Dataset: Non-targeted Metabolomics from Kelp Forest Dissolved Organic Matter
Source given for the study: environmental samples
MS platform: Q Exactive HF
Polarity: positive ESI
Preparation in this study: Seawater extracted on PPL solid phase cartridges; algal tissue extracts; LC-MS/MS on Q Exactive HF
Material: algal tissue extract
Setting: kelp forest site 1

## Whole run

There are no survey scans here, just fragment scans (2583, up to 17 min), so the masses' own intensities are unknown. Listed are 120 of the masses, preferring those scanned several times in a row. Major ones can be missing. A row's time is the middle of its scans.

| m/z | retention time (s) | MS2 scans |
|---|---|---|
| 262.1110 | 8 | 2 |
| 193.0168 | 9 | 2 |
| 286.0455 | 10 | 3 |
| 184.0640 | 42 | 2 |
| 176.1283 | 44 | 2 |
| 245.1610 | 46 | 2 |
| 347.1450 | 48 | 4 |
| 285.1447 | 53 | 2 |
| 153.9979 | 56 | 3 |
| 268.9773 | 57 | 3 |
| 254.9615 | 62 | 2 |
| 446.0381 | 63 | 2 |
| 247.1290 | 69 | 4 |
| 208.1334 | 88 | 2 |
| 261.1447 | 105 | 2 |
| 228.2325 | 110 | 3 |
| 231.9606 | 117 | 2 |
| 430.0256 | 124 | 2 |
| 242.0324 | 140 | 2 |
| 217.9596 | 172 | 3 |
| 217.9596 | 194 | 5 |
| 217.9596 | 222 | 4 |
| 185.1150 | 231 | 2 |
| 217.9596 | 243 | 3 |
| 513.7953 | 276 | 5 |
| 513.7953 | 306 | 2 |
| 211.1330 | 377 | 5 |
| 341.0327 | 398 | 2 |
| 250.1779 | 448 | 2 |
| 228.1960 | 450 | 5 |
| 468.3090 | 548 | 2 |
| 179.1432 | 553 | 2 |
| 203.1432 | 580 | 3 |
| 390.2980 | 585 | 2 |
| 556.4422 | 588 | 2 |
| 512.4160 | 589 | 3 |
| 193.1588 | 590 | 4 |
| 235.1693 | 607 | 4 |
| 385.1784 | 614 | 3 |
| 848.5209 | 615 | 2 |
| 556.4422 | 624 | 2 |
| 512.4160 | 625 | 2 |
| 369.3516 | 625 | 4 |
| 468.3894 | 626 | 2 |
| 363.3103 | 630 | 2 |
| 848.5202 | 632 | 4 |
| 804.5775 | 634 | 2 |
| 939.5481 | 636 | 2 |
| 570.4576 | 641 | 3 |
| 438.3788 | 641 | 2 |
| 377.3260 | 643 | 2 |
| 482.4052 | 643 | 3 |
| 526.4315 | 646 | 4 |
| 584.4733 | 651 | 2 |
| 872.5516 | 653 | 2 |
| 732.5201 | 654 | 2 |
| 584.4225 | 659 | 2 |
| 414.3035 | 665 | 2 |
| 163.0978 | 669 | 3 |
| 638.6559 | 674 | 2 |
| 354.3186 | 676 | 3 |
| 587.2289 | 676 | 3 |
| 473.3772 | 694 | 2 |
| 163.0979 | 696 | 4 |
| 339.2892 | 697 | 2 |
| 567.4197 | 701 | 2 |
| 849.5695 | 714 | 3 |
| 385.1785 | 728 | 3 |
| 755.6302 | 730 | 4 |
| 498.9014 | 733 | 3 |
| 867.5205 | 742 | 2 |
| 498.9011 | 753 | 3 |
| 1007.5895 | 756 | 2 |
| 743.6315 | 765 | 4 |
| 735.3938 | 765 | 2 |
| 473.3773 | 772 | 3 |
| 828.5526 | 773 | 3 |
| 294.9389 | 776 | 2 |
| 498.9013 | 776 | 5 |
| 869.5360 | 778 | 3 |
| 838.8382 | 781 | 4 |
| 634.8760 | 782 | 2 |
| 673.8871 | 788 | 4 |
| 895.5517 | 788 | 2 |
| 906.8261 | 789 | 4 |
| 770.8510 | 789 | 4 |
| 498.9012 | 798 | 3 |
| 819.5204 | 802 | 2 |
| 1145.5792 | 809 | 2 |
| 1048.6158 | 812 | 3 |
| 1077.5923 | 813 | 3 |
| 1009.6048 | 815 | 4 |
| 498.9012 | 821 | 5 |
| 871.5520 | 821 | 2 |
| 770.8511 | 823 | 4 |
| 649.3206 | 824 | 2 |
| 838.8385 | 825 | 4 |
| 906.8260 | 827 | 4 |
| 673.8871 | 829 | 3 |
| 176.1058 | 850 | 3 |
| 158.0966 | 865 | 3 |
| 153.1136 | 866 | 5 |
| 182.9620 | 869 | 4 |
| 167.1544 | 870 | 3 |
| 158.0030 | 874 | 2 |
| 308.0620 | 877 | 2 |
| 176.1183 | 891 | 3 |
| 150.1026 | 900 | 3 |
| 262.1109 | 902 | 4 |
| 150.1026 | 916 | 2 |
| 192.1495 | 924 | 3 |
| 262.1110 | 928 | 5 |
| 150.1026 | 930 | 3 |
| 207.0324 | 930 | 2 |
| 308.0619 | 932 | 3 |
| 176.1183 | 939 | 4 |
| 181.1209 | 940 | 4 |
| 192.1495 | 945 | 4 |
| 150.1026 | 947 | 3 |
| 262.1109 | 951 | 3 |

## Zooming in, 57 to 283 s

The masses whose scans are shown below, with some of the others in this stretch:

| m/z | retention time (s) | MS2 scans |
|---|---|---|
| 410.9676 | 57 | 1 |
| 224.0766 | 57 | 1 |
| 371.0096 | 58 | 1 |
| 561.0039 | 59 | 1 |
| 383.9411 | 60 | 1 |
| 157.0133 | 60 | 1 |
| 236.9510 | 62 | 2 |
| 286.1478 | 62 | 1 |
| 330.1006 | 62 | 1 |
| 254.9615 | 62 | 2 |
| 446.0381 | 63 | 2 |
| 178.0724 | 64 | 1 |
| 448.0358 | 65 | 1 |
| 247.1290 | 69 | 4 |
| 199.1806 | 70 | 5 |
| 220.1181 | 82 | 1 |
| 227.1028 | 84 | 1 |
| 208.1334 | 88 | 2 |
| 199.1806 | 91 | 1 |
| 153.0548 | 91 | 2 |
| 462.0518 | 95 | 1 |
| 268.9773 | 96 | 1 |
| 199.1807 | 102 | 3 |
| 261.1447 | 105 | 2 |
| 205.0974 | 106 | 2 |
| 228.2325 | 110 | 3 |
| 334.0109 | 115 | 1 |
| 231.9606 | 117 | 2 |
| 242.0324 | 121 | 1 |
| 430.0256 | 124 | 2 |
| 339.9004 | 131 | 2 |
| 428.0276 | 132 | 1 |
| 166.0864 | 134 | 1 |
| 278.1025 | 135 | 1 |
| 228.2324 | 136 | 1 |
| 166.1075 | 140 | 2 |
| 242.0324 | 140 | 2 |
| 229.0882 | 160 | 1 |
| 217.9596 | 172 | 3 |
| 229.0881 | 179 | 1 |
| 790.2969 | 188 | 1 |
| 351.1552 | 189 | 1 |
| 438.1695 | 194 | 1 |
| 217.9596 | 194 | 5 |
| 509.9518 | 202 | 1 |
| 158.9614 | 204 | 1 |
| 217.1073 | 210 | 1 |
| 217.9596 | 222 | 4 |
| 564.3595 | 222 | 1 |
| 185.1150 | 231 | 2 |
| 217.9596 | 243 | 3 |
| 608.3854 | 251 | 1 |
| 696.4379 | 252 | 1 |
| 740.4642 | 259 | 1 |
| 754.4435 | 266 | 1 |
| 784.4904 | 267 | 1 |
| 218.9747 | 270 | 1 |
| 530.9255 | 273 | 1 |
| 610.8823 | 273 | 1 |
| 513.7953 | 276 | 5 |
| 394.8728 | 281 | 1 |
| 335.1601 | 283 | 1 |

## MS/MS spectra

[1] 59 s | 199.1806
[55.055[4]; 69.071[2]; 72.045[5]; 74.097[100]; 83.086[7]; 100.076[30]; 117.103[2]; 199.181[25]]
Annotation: Ion C11H23N2O+, likely [M+H]+ of C11H22N2O; structure open. (p = 0.96). Class: Organic carbonic acids and derivatives.
Possible structures for C11H22N2O [M+H]+ (probability): 3-cyclohexyl-1,1-diethylurea, CCN(CC)C(=O)NC1CCCCC1 20%; something else 80%

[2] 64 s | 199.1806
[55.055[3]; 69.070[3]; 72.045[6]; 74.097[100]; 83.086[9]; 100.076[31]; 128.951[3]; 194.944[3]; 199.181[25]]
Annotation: Ion C11H23N2O+, likely [M+H]+ of C11H22N2O; structure open. (p = 0.96). Class: Organic carbonic acids and derivatives.
Possible structures for C11H22N2O [M+H]+ (probability): 3-cyclohexyl-1,1-diethylurea, CCN(CC)C(=O)NC1CCCCC1 20%; something else 80%

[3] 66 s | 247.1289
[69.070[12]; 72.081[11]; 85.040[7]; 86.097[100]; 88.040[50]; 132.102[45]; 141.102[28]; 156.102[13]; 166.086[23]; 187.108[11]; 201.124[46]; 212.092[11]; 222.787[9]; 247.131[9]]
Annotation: [M+H]+ of C10H18N2O5. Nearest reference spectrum aspartylleucine, C(=O)(O)C(CC(C)C)NC(=O)C(N)CC(=O)O; the fit is partial, so an isomer is as likely.

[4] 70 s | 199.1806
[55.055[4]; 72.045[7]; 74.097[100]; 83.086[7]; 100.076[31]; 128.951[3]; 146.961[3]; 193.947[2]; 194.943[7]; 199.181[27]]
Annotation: Ion C11H23N2O+, likely [M+H]+ of C11H22N2O; structure open. (p = 0.95). Class: Organic carbonic acids and derivatives.
Possible structures for C11H22N2O [M+H]+ (probability): 3-cyclohexyl-1,1-diethylurea, CCN(CC)C(=O)NC1CCCCC1 20%; something else 80%

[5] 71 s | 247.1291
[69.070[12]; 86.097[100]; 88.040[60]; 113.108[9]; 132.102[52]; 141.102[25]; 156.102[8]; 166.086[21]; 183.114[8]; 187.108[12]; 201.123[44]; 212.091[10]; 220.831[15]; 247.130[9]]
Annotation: [M+H]+ of C10H18N2O5. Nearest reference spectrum aspartylleucine, CC(C)CC(NC(=O)C(N)CC(=O)O)C(=O)O; the fit is partial, so an isomer is as likely.

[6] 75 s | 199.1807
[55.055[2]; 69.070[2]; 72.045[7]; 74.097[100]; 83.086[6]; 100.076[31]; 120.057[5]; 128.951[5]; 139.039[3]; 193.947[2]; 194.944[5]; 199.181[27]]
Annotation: Ion C11H23N2O+, likely [M+H]+ of C11H22N2O; structure open. (p = 0.95). Class: Organic carbonic acids and derivatives.
Possible structures for C11H22N2O [M+H]+ (probability): 3-cyclohexyl-1,1-diethylurea, CCN(CC)C(=O)NC1CCCCC1 20%; something else 80%

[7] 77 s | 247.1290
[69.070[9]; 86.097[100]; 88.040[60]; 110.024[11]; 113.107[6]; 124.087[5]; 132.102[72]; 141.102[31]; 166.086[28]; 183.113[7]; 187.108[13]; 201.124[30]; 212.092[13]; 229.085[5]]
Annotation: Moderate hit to aspartylleucine, CC(C)CC(NC(=O)C(N)CC(=O)O)C(=O)O; C10H18N2O5 as [M+H]+. The formula is firmer than the structure. Class: Organic acids and derivatives > Carboxylic acids and derivatives.

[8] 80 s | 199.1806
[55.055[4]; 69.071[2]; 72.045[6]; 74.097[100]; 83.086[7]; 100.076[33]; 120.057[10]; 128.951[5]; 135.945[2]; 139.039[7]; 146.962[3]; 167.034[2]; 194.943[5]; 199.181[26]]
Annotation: Ion C11H23N2O+, likely [M+H]+ of C11H22N2O; structure open. (p = 0.94). Class: Organic carbonic acids and derivatives.
Possible structures for C11H22N2O [M+H]+ (probability): 3-cyclohexyl-1,1-diethylurea, CCN(CC)C(=O)NC1CCCCC1 20%; something else 80%

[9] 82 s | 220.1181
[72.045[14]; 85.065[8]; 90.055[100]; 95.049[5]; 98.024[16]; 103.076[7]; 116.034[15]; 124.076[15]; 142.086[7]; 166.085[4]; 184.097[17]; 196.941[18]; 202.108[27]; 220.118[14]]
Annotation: pantothenic acid, C9H17NO5, [M+H]+, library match (level 2). SMILES CC(C)(CO)C(O)C(=O)NCCC(=O)O

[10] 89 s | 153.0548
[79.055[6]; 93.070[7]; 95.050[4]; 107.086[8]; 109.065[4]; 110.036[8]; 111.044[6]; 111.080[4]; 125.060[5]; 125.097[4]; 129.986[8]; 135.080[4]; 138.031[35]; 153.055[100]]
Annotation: Composition C8H9O3+; not identified further. (p = 1.00)

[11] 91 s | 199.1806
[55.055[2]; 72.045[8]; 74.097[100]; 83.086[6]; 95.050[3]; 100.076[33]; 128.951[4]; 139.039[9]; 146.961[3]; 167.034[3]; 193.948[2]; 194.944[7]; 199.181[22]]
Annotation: Ion C11H23N2O+, likely [M+H]+ of C11H22N2O; structure open. (p = 0.94). Class: Organic carbonic acids and derivatives.
Possible structures for C11H22N2O [M+H]+ (probability): 3-cyclohexyl-1,1-diethylurea, CCN(CC)C(=O)NC1CCCCC1 20%; something else 80%

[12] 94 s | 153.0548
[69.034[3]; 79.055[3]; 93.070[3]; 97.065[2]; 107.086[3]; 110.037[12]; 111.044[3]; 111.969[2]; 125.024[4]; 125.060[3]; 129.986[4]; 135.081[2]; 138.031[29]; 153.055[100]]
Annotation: Composition C8H9O3+; not identified further. (p = 1.00).
Possible structures (probability): Ortho-Vanillin, COc1cccc(C=O)c1O as [M+H]+ 8%; 3-(hydroxymethyl)-6-methoxybenzene-1,2-diol, COc1ccc(CO)c(O)c1O as [M+H-H2O]+ 4%; something else 88%

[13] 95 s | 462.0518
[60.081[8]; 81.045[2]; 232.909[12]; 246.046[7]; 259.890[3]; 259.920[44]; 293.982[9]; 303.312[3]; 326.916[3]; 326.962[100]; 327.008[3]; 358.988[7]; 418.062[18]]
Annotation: Reads as inorganic or metal-containing ion. (p = 0.65)

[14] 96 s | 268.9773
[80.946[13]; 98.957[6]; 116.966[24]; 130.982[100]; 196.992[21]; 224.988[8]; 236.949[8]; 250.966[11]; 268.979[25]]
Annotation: Reads as inorganic or metal-containing ion. (p = 0.80)

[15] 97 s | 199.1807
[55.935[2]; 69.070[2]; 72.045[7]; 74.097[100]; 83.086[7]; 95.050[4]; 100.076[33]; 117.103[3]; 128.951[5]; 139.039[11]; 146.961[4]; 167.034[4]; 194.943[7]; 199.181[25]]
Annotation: Ion C11H23N2O+, likely [M+H]+ of C11H22N2O; structure open. (p = 0.94). Class: Organic carbonic acids and derivatives.
Possible structures for C11H22N2O [M+H]+ (probability): 3-cyclohexyl-1,1-diethylurea, CCN(CC)C(=O)NC1CCCCC1 20%; something else 80%

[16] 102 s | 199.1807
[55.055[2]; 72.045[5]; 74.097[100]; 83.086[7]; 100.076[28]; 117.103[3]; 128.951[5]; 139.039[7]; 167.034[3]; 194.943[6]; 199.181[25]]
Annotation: Ion C11H23N2O+, likely [M+H]+ of C11H22N2O; structure open. (p = 0.94). Class: Organic carbonic acids and derivatives.
Possible structures for C11H22N2O [M+H]+ (probability): 3-cyclohexyl-1,1-diethylurea, CCN(CC)C(=O)NC1CCCCC1 20%; something else 80%

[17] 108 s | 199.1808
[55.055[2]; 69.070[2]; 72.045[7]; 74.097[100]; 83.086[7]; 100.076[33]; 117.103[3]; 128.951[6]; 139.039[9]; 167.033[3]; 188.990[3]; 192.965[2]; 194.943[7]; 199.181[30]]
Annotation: Ion C11H23N2O+, likely [M+H]+ of C11H22N2O; structure open. (p = 0.95).
Possible structures for C11H22N2O [M+H]+ (probability): 3-cyclohexyl-1,1-diethylurea, CCN(CC)C(=O)NC1CCCCC1 20%; something else 80%

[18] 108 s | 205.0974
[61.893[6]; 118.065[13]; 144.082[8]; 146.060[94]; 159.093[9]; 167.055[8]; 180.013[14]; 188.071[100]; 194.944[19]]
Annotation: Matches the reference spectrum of Tryptophan. Formula C11H12N2O2, ion [M+H]+, structure NC(Cc1c[nH]c2ccccc12)C(=O)O. The spectrum does not separate it from O=C(O)CNCc1c[nH]c2ccccc12. Class: Organoheterocyclic compounds > Indoles and derivatives.

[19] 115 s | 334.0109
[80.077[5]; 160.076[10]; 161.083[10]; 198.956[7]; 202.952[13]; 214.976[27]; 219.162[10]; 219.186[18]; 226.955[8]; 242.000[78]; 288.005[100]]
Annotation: Precursor loses CH2O2 to 288.005.

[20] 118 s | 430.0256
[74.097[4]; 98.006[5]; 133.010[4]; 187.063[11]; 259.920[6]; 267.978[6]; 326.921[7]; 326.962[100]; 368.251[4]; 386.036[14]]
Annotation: Reads as inorganic or metal-containing ion. (p = 0.80)

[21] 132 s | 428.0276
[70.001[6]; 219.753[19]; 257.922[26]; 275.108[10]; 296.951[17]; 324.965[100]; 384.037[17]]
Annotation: Reads as inorganic or metal-containing ion. (p = 0.80)

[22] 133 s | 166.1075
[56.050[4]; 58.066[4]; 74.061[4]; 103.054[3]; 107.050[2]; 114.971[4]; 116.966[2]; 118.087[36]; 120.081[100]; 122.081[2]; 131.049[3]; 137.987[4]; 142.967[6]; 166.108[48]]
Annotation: Best ion formula, uncertain: C6H16NO4+. The call may need more than this one scan. Much of the strong signal is not assigned to this ion.

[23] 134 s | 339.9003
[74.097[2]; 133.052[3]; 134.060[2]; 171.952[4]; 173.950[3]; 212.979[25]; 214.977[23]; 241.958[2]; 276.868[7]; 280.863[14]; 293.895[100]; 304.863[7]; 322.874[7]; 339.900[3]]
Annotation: Reads as inorganic or metal-containing ion. (p = 0.80)

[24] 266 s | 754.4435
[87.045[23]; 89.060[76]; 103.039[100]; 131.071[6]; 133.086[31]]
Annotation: Low-mass fragments fit 133.086 C6H13O3+, 131.071 C6H11O3+, 103.039 C4H7O3+, 89.060 C4H9O2+, 87.045 C4H7O2+. Ranked ion formulas (unconfirmed): C32H68NO18+, score 0.28.

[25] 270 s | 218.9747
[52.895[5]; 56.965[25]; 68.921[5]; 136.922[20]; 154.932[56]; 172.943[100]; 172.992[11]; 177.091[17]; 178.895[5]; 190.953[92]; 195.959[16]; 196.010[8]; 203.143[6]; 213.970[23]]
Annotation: Reads as inorganic or metal-containing ion. (p = 0.80)

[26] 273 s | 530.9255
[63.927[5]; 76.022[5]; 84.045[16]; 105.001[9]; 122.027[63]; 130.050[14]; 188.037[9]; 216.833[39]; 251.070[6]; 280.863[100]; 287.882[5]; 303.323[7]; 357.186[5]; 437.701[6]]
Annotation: Low-mass fragments fit 130.050 C5H8NO3+, 84.045 C4H6NO+.

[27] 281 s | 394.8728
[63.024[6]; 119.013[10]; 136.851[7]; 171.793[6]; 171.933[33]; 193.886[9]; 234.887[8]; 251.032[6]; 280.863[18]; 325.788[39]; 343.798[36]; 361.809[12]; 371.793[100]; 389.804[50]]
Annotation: Reads as inorganic or metal-containing ion. (p = 0.80)

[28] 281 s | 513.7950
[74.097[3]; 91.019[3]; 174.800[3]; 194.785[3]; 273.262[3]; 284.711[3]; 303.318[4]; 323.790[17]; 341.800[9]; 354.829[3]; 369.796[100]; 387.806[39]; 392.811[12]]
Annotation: Reads as inorganic or metal-containing ion. (p = 0.80)

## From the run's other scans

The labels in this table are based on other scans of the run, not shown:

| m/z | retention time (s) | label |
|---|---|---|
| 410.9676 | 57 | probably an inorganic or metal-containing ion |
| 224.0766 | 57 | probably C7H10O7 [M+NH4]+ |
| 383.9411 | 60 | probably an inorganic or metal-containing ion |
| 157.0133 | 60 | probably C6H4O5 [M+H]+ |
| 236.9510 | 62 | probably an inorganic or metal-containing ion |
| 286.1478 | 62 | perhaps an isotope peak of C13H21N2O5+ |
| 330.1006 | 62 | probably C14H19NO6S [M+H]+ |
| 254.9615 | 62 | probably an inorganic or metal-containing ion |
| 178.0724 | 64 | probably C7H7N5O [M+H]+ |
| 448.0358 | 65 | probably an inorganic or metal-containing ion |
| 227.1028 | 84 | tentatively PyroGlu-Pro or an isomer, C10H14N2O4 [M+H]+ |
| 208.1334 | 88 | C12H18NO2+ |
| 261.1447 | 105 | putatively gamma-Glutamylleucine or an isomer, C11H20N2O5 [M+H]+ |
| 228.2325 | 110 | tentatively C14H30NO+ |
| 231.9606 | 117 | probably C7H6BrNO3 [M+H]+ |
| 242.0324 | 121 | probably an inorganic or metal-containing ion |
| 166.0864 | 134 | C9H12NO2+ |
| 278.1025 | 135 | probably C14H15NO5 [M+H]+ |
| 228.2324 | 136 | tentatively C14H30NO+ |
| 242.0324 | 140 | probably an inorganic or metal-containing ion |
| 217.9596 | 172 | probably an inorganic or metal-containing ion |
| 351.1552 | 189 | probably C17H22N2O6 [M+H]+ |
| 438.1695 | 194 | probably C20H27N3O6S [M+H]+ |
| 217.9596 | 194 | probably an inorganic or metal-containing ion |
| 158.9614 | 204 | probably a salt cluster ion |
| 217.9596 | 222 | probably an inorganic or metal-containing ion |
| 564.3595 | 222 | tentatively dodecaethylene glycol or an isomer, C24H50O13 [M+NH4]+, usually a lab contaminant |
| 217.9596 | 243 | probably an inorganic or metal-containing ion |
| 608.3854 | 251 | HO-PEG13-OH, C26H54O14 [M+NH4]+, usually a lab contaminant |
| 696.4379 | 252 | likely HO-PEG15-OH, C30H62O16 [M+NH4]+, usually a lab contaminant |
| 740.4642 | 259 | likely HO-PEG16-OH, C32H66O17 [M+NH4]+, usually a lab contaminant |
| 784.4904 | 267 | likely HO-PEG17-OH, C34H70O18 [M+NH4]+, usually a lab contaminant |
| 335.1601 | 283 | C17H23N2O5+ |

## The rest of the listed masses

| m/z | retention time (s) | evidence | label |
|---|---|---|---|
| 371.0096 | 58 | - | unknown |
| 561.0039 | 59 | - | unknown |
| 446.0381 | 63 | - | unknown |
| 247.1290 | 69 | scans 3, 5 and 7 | tentatively aspartylleucine or an isomer, C10H18N2O5 [M+H]+ |
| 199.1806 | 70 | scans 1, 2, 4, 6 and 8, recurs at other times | probably C11H22N2O [M+H]+ (perhaps background, or a peak's tail) |
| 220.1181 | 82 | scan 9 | putatively pantothenic acid, C9H17NO5 [M+H]+ |
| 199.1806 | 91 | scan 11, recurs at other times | probably C11H22N2O [M+H]+ (perhaps background, or a peak's tail) |
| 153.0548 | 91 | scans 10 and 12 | C8H9O3+ |
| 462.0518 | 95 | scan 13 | probably an inorganic or metal-containing ion |
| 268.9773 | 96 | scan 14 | probably an inorganic or metal-containing ion |
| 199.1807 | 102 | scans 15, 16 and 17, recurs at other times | probably C11H22N2O [M+H]+ (perhaps background, or a peak's tail) |
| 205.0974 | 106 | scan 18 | putatively Tryptophan or an isomer, C11H12N2O2 [M+H]+ |
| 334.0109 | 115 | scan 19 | unknown |
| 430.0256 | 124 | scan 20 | probably an inorganic or metal-containing ion |
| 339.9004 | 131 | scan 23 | probably an inorganic or metal-containing ion |
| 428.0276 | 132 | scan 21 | probably an inorganic or metal-containing ion |
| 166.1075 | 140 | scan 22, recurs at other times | tentatively C6H16NO4+ (the spectrum may be mixed) (perhaps background, or a peak's tail) |
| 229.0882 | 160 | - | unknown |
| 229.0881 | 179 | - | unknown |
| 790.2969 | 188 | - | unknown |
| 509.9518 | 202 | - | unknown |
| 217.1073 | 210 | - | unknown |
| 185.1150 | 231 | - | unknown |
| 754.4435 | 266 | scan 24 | unknown |
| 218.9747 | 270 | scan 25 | probably an inorganic or metal-containing ion |
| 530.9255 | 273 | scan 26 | unknown |
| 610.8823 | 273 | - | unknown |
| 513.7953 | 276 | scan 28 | probably an inorganic or metal-containing ion |
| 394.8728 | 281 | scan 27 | probably an inorganic or metal-containing ion |